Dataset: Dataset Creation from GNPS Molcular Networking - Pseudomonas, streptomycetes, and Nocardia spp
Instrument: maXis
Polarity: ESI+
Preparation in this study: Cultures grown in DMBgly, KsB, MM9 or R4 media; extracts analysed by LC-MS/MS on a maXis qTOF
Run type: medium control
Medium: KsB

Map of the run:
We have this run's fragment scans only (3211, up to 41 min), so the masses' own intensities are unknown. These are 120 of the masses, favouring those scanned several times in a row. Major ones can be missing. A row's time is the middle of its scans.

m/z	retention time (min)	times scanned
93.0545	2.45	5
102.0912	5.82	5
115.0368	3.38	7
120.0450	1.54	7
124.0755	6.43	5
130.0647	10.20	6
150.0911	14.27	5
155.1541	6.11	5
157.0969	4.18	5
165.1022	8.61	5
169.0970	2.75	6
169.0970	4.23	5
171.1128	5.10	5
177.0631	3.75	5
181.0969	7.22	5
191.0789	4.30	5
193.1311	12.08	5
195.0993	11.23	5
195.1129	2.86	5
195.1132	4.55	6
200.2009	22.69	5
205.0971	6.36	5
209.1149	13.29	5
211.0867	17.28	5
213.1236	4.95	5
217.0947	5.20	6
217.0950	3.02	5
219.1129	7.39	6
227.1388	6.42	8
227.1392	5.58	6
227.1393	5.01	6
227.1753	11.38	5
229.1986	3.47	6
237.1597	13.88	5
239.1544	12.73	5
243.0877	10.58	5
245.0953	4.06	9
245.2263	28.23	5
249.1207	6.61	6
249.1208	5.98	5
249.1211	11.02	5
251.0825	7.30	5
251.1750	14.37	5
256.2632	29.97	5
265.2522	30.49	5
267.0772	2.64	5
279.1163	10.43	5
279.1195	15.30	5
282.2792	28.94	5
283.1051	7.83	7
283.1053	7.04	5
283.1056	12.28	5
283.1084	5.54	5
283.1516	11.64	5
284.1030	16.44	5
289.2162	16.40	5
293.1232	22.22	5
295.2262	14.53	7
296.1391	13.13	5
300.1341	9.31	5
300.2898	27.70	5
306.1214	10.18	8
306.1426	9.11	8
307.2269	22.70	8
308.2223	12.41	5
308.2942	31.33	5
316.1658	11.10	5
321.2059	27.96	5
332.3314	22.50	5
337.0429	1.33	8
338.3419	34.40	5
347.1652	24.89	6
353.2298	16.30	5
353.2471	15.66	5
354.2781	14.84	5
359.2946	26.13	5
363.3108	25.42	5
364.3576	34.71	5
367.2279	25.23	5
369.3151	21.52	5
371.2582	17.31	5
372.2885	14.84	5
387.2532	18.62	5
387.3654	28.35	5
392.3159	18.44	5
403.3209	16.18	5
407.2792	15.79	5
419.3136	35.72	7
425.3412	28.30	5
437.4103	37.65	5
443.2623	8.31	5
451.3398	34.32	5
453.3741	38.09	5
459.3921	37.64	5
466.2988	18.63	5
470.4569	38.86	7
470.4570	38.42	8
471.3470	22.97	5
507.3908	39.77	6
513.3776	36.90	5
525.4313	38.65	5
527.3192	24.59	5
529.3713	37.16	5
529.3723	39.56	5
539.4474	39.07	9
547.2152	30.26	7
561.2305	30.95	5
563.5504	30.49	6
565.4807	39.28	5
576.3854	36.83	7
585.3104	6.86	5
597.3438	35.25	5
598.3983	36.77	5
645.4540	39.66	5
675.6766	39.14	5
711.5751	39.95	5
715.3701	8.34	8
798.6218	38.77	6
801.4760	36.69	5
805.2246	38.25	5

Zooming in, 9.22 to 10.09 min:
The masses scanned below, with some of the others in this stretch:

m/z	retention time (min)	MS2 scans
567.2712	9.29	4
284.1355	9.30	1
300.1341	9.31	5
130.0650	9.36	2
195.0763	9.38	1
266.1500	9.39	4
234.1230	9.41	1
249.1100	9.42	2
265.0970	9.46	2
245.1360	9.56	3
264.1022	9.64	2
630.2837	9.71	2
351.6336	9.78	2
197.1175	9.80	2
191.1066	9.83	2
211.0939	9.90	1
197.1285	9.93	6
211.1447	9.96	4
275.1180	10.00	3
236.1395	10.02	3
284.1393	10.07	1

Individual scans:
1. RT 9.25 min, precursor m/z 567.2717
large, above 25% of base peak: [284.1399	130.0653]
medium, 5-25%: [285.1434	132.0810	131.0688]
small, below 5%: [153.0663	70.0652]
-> The ion is C32H35N6O4+.
Fragment ions: 70.0652 C4H8N+; 130.0653 C9H8N+; 132.0810 C9H10N+; 153.0663 C7H9N2O2+; 284.1399 C16H18N3O2+

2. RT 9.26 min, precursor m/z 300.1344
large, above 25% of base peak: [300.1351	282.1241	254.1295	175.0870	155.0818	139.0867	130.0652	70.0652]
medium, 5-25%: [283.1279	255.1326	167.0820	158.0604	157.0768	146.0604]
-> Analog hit: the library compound | CC(C)CC1NC(=O)C2CC3(O)c4ccccc4NC3N2C1=O | [M+H]+ | delta -16.0313 | -CH4. Formula C16H17N3O3, [M+H]+. Treat the relationship as a lead only.
Fragment ions: 70.0652 C4H8N+; 130.0652 C9H8N+; 139.0867 C7H11N2O+; 146.0604 C9H8NO+; 155.0818 C7H11N2O2+; 157.0768 C10H9N2+; 158.0604 C10H8NO+; 167.0820 C8H11N2O2+; 175.0870 C10H11N2O+; 254.1295 C15H16N3O+; 282.1241 C16H16N3O2+; 300.1351 C16H18N3O3+ precursor

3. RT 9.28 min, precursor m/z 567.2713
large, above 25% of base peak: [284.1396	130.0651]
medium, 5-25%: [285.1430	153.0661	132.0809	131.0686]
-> The ion is C32H35N6O4+. Likely class: Carboxylic acids and derivatives.
Fragment ions: 130.0651 C9H8N+; 132.0809 C9H10N+; 153.0661 C7H9N2O2+; 284.1396 C16H18N3O2+

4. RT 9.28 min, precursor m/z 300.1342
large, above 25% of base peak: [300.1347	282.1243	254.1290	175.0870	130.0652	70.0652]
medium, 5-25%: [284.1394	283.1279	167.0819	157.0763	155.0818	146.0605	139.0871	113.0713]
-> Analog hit: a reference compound | CC(C)CC1NC(=O)C2CC3(O)c4ccccc4NC3N2C1=O | [M+H]+ | delta -16.0313 | -CH4. So [M+H]+ of C16H17N3O3. Treat the relationship as a lead only.
Fragment ions: 70.0652 C4H8N+; 130.0652 C9H8N+; 139.0871 C7H11N2O+; 146.0605 C9H8NO+; 155.0818 C7H11N2O2+; 157.0763 C10H9N2+; 167.0819 C8H11N2O2+; 175.0870 C10H11N2O+; 254.1290 C15H16N3O+; 282.1243 C16H16N3O2+; 300.1347 C16H18N3O3+ precursor

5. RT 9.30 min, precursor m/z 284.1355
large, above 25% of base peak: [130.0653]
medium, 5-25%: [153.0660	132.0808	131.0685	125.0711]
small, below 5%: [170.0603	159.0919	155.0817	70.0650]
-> Low-mass fragments fit 153.0660 C7H9N2O2+, 132.0808 C9H10N+, 130.0653 C9H8N+, 125.0711 C6H9N2O+. Ranked ion formulas (unconfirmed): C11H18N5O4+, score 0.50. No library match.

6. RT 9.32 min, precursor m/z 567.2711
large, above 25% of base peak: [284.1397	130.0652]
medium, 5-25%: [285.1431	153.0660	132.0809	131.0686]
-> The ion is C32H35N6O4+.
Fragment ions: 130.0652 C9H8N+; 132.0809 C9H10N+; 153.0660 C7H9N2O2+; 284.1397 C16H18N3O2+

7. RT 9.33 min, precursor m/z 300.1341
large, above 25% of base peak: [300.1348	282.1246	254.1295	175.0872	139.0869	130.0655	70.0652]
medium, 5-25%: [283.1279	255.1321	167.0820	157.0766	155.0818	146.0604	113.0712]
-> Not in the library, but it fragments like a known compound (CC(C)CC1NC(=O)C2CC3(O)c4ccccc4NC3N2C1=O) offset by -16.0313 = -CH4. Formula C16H17N3O3, [M+H]+. The link is tentative.
Fragment ions: 70.0652 C4H8N+; 130.0655 C9H8N+; 139.0869 C7H11N2O+; 146.0604 C9H8NO+; 155.0818 C7H11N2O2+; 157.0766 C10H9N2+; 167.0820 C8H11N2O2+; 175.0872 C10H11N2O+; 254.1295 C15H16N3O+; 282.1246 C16H16N3O2+; 300.1348 C16H18N3O3+ precursor

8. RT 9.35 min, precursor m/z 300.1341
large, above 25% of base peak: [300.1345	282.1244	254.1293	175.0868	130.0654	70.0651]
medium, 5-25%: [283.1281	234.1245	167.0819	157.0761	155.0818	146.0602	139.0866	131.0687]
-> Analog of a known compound (CC(C)CC1NC(=O)C2CC3(O)c4ccccc4NC3N2C1=O); mass difference -16.0313, -CH4. Ion C16H18N3O3+, neutral C16H17N3O3. Treat the relationship as a lead only.
Fragment ions: 70.0651 C4H8N+; 130.0654 C9H8N+; 139.0866 C7H11N2O+; 146.0602 C9H8NO+; 155.0818 C7H11N2O2+; 157.0761 C10H9N2+; 167.0819 C8H11N2O2+; 175.0868 C10H11N2O+; 254.1293 C15H16N3O+; 282.1244 C16H16N3O2+; 300.1345 C16H18N3O3+ precursor

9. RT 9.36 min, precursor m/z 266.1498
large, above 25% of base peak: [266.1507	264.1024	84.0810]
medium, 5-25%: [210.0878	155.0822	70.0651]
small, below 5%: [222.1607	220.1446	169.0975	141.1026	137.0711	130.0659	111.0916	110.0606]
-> The ion is C13H20N3O3+.
Fragment ions: 70.0651 C4H8N+; 84.0810 C5H10N+; 110.0606 C6H8NO+; 111.0916 C6H11N2+; 137.0711 C7H9N2O+; 141.1026 C7H13N2O+; 155.0822 C7H11N2O2+; 169.0975 C8H13N2O2+; 210.0878 C9H12N3O3+; 220.1446 C12H18N3O+; 222.1607 C12H20N3O+; 266.1507 C13H20N3O3+ precursor

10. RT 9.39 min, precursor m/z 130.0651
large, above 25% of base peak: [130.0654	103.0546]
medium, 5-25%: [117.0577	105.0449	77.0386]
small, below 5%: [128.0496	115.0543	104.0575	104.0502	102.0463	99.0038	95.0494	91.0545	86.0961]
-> The ion is C9H8N+. May be an in-source fragment.
Fragment ions: 77.0386 C6H5+; 91.0545 C7H7+; 103.0546 C8H7+; 117.0577 C8H7N+•; 130.0654 C9H8N+ precursor

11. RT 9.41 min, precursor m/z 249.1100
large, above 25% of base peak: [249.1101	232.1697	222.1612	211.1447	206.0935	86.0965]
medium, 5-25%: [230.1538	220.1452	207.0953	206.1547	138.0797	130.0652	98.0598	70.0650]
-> Low-mass fragments fit 130.0652 C9H8N+, 86.0965 C5H12N+, 70.0650 C4H8N+. Formula: undetermined. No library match.

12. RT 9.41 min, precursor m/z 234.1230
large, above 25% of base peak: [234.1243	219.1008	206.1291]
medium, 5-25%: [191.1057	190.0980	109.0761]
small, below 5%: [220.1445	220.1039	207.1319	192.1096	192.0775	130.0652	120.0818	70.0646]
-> Ion formula probably C12H16N3O2+.
Fragment ions: 70.0646 C4H8N+; 109.0761 C6H9N2+; 120.0818 C8H10N+; 130.0652 C9H8N+; 190.0980 C10H12N3O+; 191.1057 C10H13N3O+•; 192.0775 C9H10N3O2+; 206.1291 C11H16N3O+; 219.1008 C11H13N3O2+•; 234.1243 C12H16N3O2+ precursor

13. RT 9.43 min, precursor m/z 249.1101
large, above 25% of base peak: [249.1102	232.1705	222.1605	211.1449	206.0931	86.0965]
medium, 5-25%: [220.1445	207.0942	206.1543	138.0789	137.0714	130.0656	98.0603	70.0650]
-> Low-mass fragments fit 130.0656 C9H8N+, 98.0603 C5H8NO+, 86.0965 C5H12N+, 70.0650 C4H8N+. Formula: undetermined. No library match.

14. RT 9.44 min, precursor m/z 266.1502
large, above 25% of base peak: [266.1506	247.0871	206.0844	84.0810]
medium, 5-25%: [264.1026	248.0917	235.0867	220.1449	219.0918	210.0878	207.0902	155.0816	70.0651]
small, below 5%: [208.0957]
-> The ion is C13H20N3O3+. This scan alone may not settle the call.

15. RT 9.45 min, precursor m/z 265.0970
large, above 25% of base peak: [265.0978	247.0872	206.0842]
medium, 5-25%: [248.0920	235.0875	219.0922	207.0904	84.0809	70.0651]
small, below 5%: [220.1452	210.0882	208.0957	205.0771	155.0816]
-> [M+H]+ of C16H12N2O2, probably Perlolyrine, OCc1ccc(-c2nccc3c2[nH]c2ccccc23)o1.
Structure candidates for C16H12N2O2 [M+H]+, most likely first: Perlolyrine, OCc1ccc(-c2nccc3c2[nH]c2ccccc23)o1, p=71%; none of these, p=29%
Fragment ions: 205.0771 C14H9N2+; 206.0842 C14H10N2+•; 219.0922 C15H11N2+; 235.0875 C15H11N2O+; 247.0872 C16H11N2O+; 265.0978 C16H13N2O2+ precursor

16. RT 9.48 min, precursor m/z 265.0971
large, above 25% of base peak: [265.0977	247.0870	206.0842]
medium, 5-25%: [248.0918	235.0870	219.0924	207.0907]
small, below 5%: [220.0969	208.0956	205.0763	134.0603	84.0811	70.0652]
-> [M+H]+ of C16H12N2O2, probably Perlolyrine, OCc1ccc(-c2nccc3c2[nH]c2ccccc23)o1.
Structure candidates for C16H12N2O2 [M+H]+, most likely first: Perlolyrine, OCc1ccc(-c2nccc3c2[nH]c2ccccc23)o1, p=72%; none of these, p=28%
Fragment ions: 205.0763 C14H9N2+; 206.0842 C14H10N2+•; 219.0924 C15H11N2+; 235.0870 C15H11N2O+; 247.0870 C16H11N2O+; 265.0977 C16H13N2O2+ precursor

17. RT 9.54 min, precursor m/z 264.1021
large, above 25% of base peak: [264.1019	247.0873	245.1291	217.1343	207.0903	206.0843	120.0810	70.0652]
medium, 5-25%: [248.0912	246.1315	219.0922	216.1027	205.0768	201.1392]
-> Low-mass fragments fit 70.0652 C4H8N+. Formula: undetermined. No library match.

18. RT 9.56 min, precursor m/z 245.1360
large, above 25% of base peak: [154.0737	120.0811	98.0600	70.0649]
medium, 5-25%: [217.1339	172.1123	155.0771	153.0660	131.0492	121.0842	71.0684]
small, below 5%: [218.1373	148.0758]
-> Mass differences fit C3H9NO2 to 154.0737. Low-mass fragments fit 120.0811 C8H10N+, 70.0649 C4H8N+. Formula: undetermined. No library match.

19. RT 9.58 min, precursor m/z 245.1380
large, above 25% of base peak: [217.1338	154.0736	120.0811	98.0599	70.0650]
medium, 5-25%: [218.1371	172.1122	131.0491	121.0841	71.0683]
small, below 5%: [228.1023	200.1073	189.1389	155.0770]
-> Low-mass fragments fit 172.1122 C12H14N+, 120.0811 C8H10N+, 70.0650 C4H8N+. Formula: undetermined. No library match.

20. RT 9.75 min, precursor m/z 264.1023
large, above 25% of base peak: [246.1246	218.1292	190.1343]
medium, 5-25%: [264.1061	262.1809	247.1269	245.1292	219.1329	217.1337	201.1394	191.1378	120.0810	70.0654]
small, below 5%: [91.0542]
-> Low-mass fragments fit 70.0654 C4H8N+. Formula: undetermined. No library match.

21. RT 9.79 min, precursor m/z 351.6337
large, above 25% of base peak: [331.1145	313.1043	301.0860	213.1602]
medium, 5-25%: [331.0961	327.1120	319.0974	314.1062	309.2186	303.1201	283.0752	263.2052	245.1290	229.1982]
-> Formula: undetermined. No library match.

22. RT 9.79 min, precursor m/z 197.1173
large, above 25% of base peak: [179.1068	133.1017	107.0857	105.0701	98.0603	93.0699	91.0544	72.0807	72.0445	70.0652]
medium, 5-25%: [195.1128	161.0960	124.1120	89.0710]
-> Mass differences fit H2O to 179.1068, 2 H2O to 161.0960, CH2O2 + H2O to 133.1017. Low-mass fragments fit 133.1017 C10H13+, 124.1120 C8H14N+, 107.0857 C8H11+, 105.0701 C8H9+, 93.0699 C7H9+, 91.0544 C7H7+, 89.0710 C3H9N2O+, 72.0807 C4H10N+. Formula: undetermined. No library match.

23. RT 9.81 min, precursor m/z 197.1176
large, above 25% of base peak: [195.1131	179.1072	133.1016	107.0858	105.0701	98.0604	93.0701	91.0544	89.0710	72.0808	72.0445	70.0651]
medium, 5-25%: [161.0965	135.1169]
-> Mass differences fit H2O to 179.1072, 2 H2O to 161.0965, CH2O2 + H2O to 133.1016. Low-mass fragments fit 135.1169 C10H15+, 133.1016 C10H13+, 107.0858 C8H11+, 105.0701 C8H9+, 93.0701 C7H9+, 91.0544 C7H7+, 89.0710 C3H9N2O+, 72.0808 C4H10N+. Formula: undetermined. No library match.

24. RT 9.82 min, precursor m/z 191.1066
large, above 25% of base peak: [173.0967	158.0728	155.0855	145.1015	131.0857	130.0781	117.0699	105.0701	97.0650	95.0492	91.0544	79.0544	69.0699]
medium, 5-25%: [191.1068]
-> Mass differences fit H2O to 173.0967, 2 H2O to 155.0855, CH2O2 to 145.1015, C2H4O2 to 131.0857. Low-mass fragments fit 145.1015 C11H13+, 131.0857 C10H11+, 117.0699 C9H9+, 105.0701 C8H9+, 97.0650 C6H9O+, 95.0492 C6H7O+, 91.0544 C7H7+, 79.0544 C6H7+, 69.0699 C5H9+. Formula: undetermined. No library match.

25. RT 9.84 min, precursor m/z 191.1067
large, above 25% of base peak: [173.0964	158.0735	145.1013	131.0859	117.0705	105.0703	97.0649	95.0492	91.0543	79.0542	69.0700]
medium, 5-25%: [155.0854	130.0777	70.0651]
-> Formula only (level 4): ion C12H15O2+; adduct uncertain.
Fragment ions: 69.0700 C5H9+; 79.0542 C6H7+; 91.0543 C7H7+; 95.0492 C6H7O+; 97.0649 C6H9O+; 105.0703 C8H9+; 117.0705 C9H9+; 130.0777 C10H10+•; 131.0859 C10H11+; 145.1013 C11H13+; 155.0854 C12H11+; 158.0735 C11H10O+•; 173.0964 C12H13O+

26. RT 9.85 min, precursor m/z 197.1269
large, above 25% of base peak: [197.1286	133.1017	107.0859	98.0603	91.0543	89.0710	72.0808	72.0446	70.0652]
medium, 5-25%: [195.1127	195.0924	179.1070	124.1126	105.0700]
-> Low-mass fragments fit 107.0859 C8H11+, 105.0700 C8H9+, 98.0603 C5H8NO+, 91.0543 C7H7+, 89.0710 C3H9N2O+, 72.0808 C4H10N+, 72.0446 C3H6NO+, 70.0652 C4H8N+. Formula: undetermined. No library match.

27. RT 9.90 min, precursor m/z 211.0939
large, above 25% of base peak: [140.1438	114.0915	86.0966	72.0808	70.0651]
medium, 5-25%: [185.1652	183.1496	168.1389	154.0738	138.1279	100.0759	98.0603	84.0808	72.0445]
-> Low-mass fragments fit 100.0759 C5H10NO+, 72.0808 C4H10N+, 72.0445 C3H6NO+, 70.0651 C4H8N+. Formula: undetermined. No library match.

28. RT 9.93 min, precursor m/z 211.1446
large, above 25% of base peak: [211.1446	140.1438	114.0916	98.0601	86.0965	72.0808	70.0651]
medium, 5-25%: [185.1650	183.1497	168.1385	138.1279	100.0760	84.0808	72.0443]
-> The ion is C11H19N2O2+.
Structure candidates for C11H18N2O2 [M+H]+, most likely first: Cyclo(proline-leucine), CC(C)CC1NC(=O)C2CCCN2C1=O, p=22%; none of these, p=78%
Fragment ions: 70.0651 C4H8N+; 72.0443 C3H6NO+; 72.0808 C4H10N+; 84.0808 C5H10N+; 86.0965 C5H12N+; 98.0601 C5H8NO+; 100.0760 C5H10NO+; 114.0916 C6H12NO+; 138.1279 C9H16N+; 140.1438 C9H18N+; 168.1385 C10H18NO+; 183.1497 C10H19N2O+; 211.1446 C11H19N2O2+ precursor

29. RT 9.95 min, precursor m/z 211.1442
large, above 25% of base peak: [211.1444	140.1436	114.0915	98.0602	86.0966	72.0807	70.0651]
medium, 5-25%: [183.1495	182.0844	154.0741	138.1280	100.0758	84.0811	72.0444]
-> The ion is C11H19N2O2+.
Structure candidates for C11H18N2O2 [M+H]+, most likely first: Cyclo(proline-leucine), CC(C)CC1NC(=O)C2CCCN2C1=O, p=22%; none of these, p=78%
Fragment ions: 70.0651 C4H8N+; 72.0444 C3H6NO+; 72.0807 C4H10N+; 84.0811 C5H10N+; 86.0966 C5H12N+; 98.0602 C5H8NO+; 100.0758 C5H10NO+; 114.0915 C6H12NO+; 138.1280 C9H16N+; 140.1436 C9H18N+; 183.1495 C10H19N2O+; 211.1444 C11H19N2O2+ precursor

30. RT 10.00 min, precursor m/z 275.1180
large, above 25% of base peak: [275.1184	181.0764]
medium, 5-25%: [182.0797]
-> C18H15N2O+; most likely C18H14N2O as [M+H]+. No structure assigned.
Structure candidates for C18H14N2O [M+H]+, most likely first: Marinoquinoline D, Oc1ccc(Cc2nc3ccccc3c3cc[nH]c23)cc1, p=11%; none of these, p=89%
Fragment ions: 181.0764 C12H9N2+; 275.1184 C18H15N2O+ precursor

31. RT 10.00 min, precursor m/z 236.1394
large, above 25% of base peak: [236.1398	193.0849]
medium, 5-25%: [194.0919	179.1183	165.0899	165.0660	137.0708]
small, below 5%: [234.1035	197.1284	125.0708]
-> C12H18N3O2+; most likely C12H17N3O2 as [M+H]+. No structure assigned.
Structure candidates for C12H17N3O2 [M+H]+, most likely first: Cc1nc2n(c(=O)c1C)CC(=O)NC2C(C)C (in silico), p=12%; none of these, p=88%
Fragment ions: 137.0708 C7H9N2O+; 165.0660 C8H9N2O2+; 179.1183 C10H15N2O+; 193.0849 C9H11N3O2+•; 194.0919 C9H12N3O2+; 236.1398 C12H18N3O2+ precursor

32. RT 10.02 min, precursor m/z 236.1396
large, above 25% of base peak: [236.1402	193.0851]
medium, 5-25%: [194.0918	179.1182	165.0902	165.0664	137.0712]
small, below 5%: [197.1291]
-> C12H18N3O2+; most likely C12H17N3O2 as [M+H]+. No structure assigned.
Structure candidates for C12H17N3O2 [M+H]+, most likely first: Cc1nc2n(c(=O)c1C)CC(=O)NC2C(C)C (in silico), p=12%; none of these, p=88%
Fragment ions: 137.0712 C7H9N2O+; 165.0664 C8H9N2O2+; 179.1182 C10H15N2O+; 193.0851 C9H11N3O2+•; 236.1402 C12H18N3O2+ precursor

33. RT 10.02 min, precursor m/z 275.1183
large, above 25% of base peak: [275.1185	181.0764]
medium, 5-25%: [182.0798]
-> C18H15N2O+; most likely C18H14N2O as [M+H]+. No structure assigned.
Structure candidates for C18H14N2O [M+H]+, most likely first: Marinoquinoline D, Oc1ccc(Cc2nc3ccccc3c3cc[nH]c23)cc1, p=11%; none of these, p=89%
Fragment ions: 181.0764 C12H9N2+; 275.1185 C18H15N2O+ precursor

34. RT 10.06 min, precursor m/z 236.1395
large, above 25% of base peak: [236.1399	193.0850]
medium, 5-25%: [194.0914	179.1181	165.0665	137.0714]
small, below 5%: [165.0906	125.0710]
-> C12H18N3O2+; most likely C12H17N3O2 as [M+H]+. No structure assigned.
Structure candidates for C12H17N3O2 [M+H]+, most likely first: Cc1nc2n(c(=O)c1C)CC(=O)NC2C(C)C (in silico), p=12%; none of these, p=88%
Fragment ions: 137.0714 C7H9N2O+; 165.0665 C8H9N2O2+; 165.0906 C10H13O2+; 179.1181 C10H15N2O+; 193.0850 C9H11N3O2+•; 236.1399 C12H18N3O2+ precursor

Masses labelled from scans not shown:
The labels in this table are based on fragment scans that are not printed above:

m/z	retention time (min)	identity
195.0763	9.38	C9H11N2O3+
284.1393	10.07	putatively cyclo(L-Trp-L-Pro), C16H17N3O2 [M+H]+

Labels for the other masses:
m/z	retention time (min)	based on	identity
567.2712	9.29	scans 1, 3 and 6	C32H35N6O4+
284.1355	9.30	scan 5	not assigned
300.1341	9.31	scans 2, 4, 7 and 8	probably C16H17N3O3 [M+H]+
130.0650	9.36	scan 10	C9H8N+
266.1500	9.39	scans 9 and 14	C13H20N3O3+
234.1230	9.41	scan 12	tentatively C12H16N3O2+
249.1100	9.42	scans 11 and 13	not assigned
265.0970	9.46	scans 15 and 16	likely Perlolyrine, C16H12N2O2 [M+H]+
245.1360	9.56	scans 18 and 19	not assigned
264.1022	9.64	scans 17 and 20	not assigned
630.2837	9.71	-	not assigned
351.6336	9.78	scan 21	not assigned
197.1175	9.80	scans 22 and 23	not assigned
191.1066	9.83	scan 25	C12H15O2+
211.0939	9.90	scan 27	not assigned
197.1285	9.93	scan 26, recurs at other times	not assigned (perhaps background, or a peak's tail)
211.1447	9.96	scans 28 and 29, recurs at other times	C11H19N2O2+ (perhaps background, or a peak's tail)
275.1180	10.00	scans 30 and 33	probably C18H14N2O [M+H]+
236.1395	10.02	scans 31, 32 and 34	probably C12H17N3O2 [M+H]+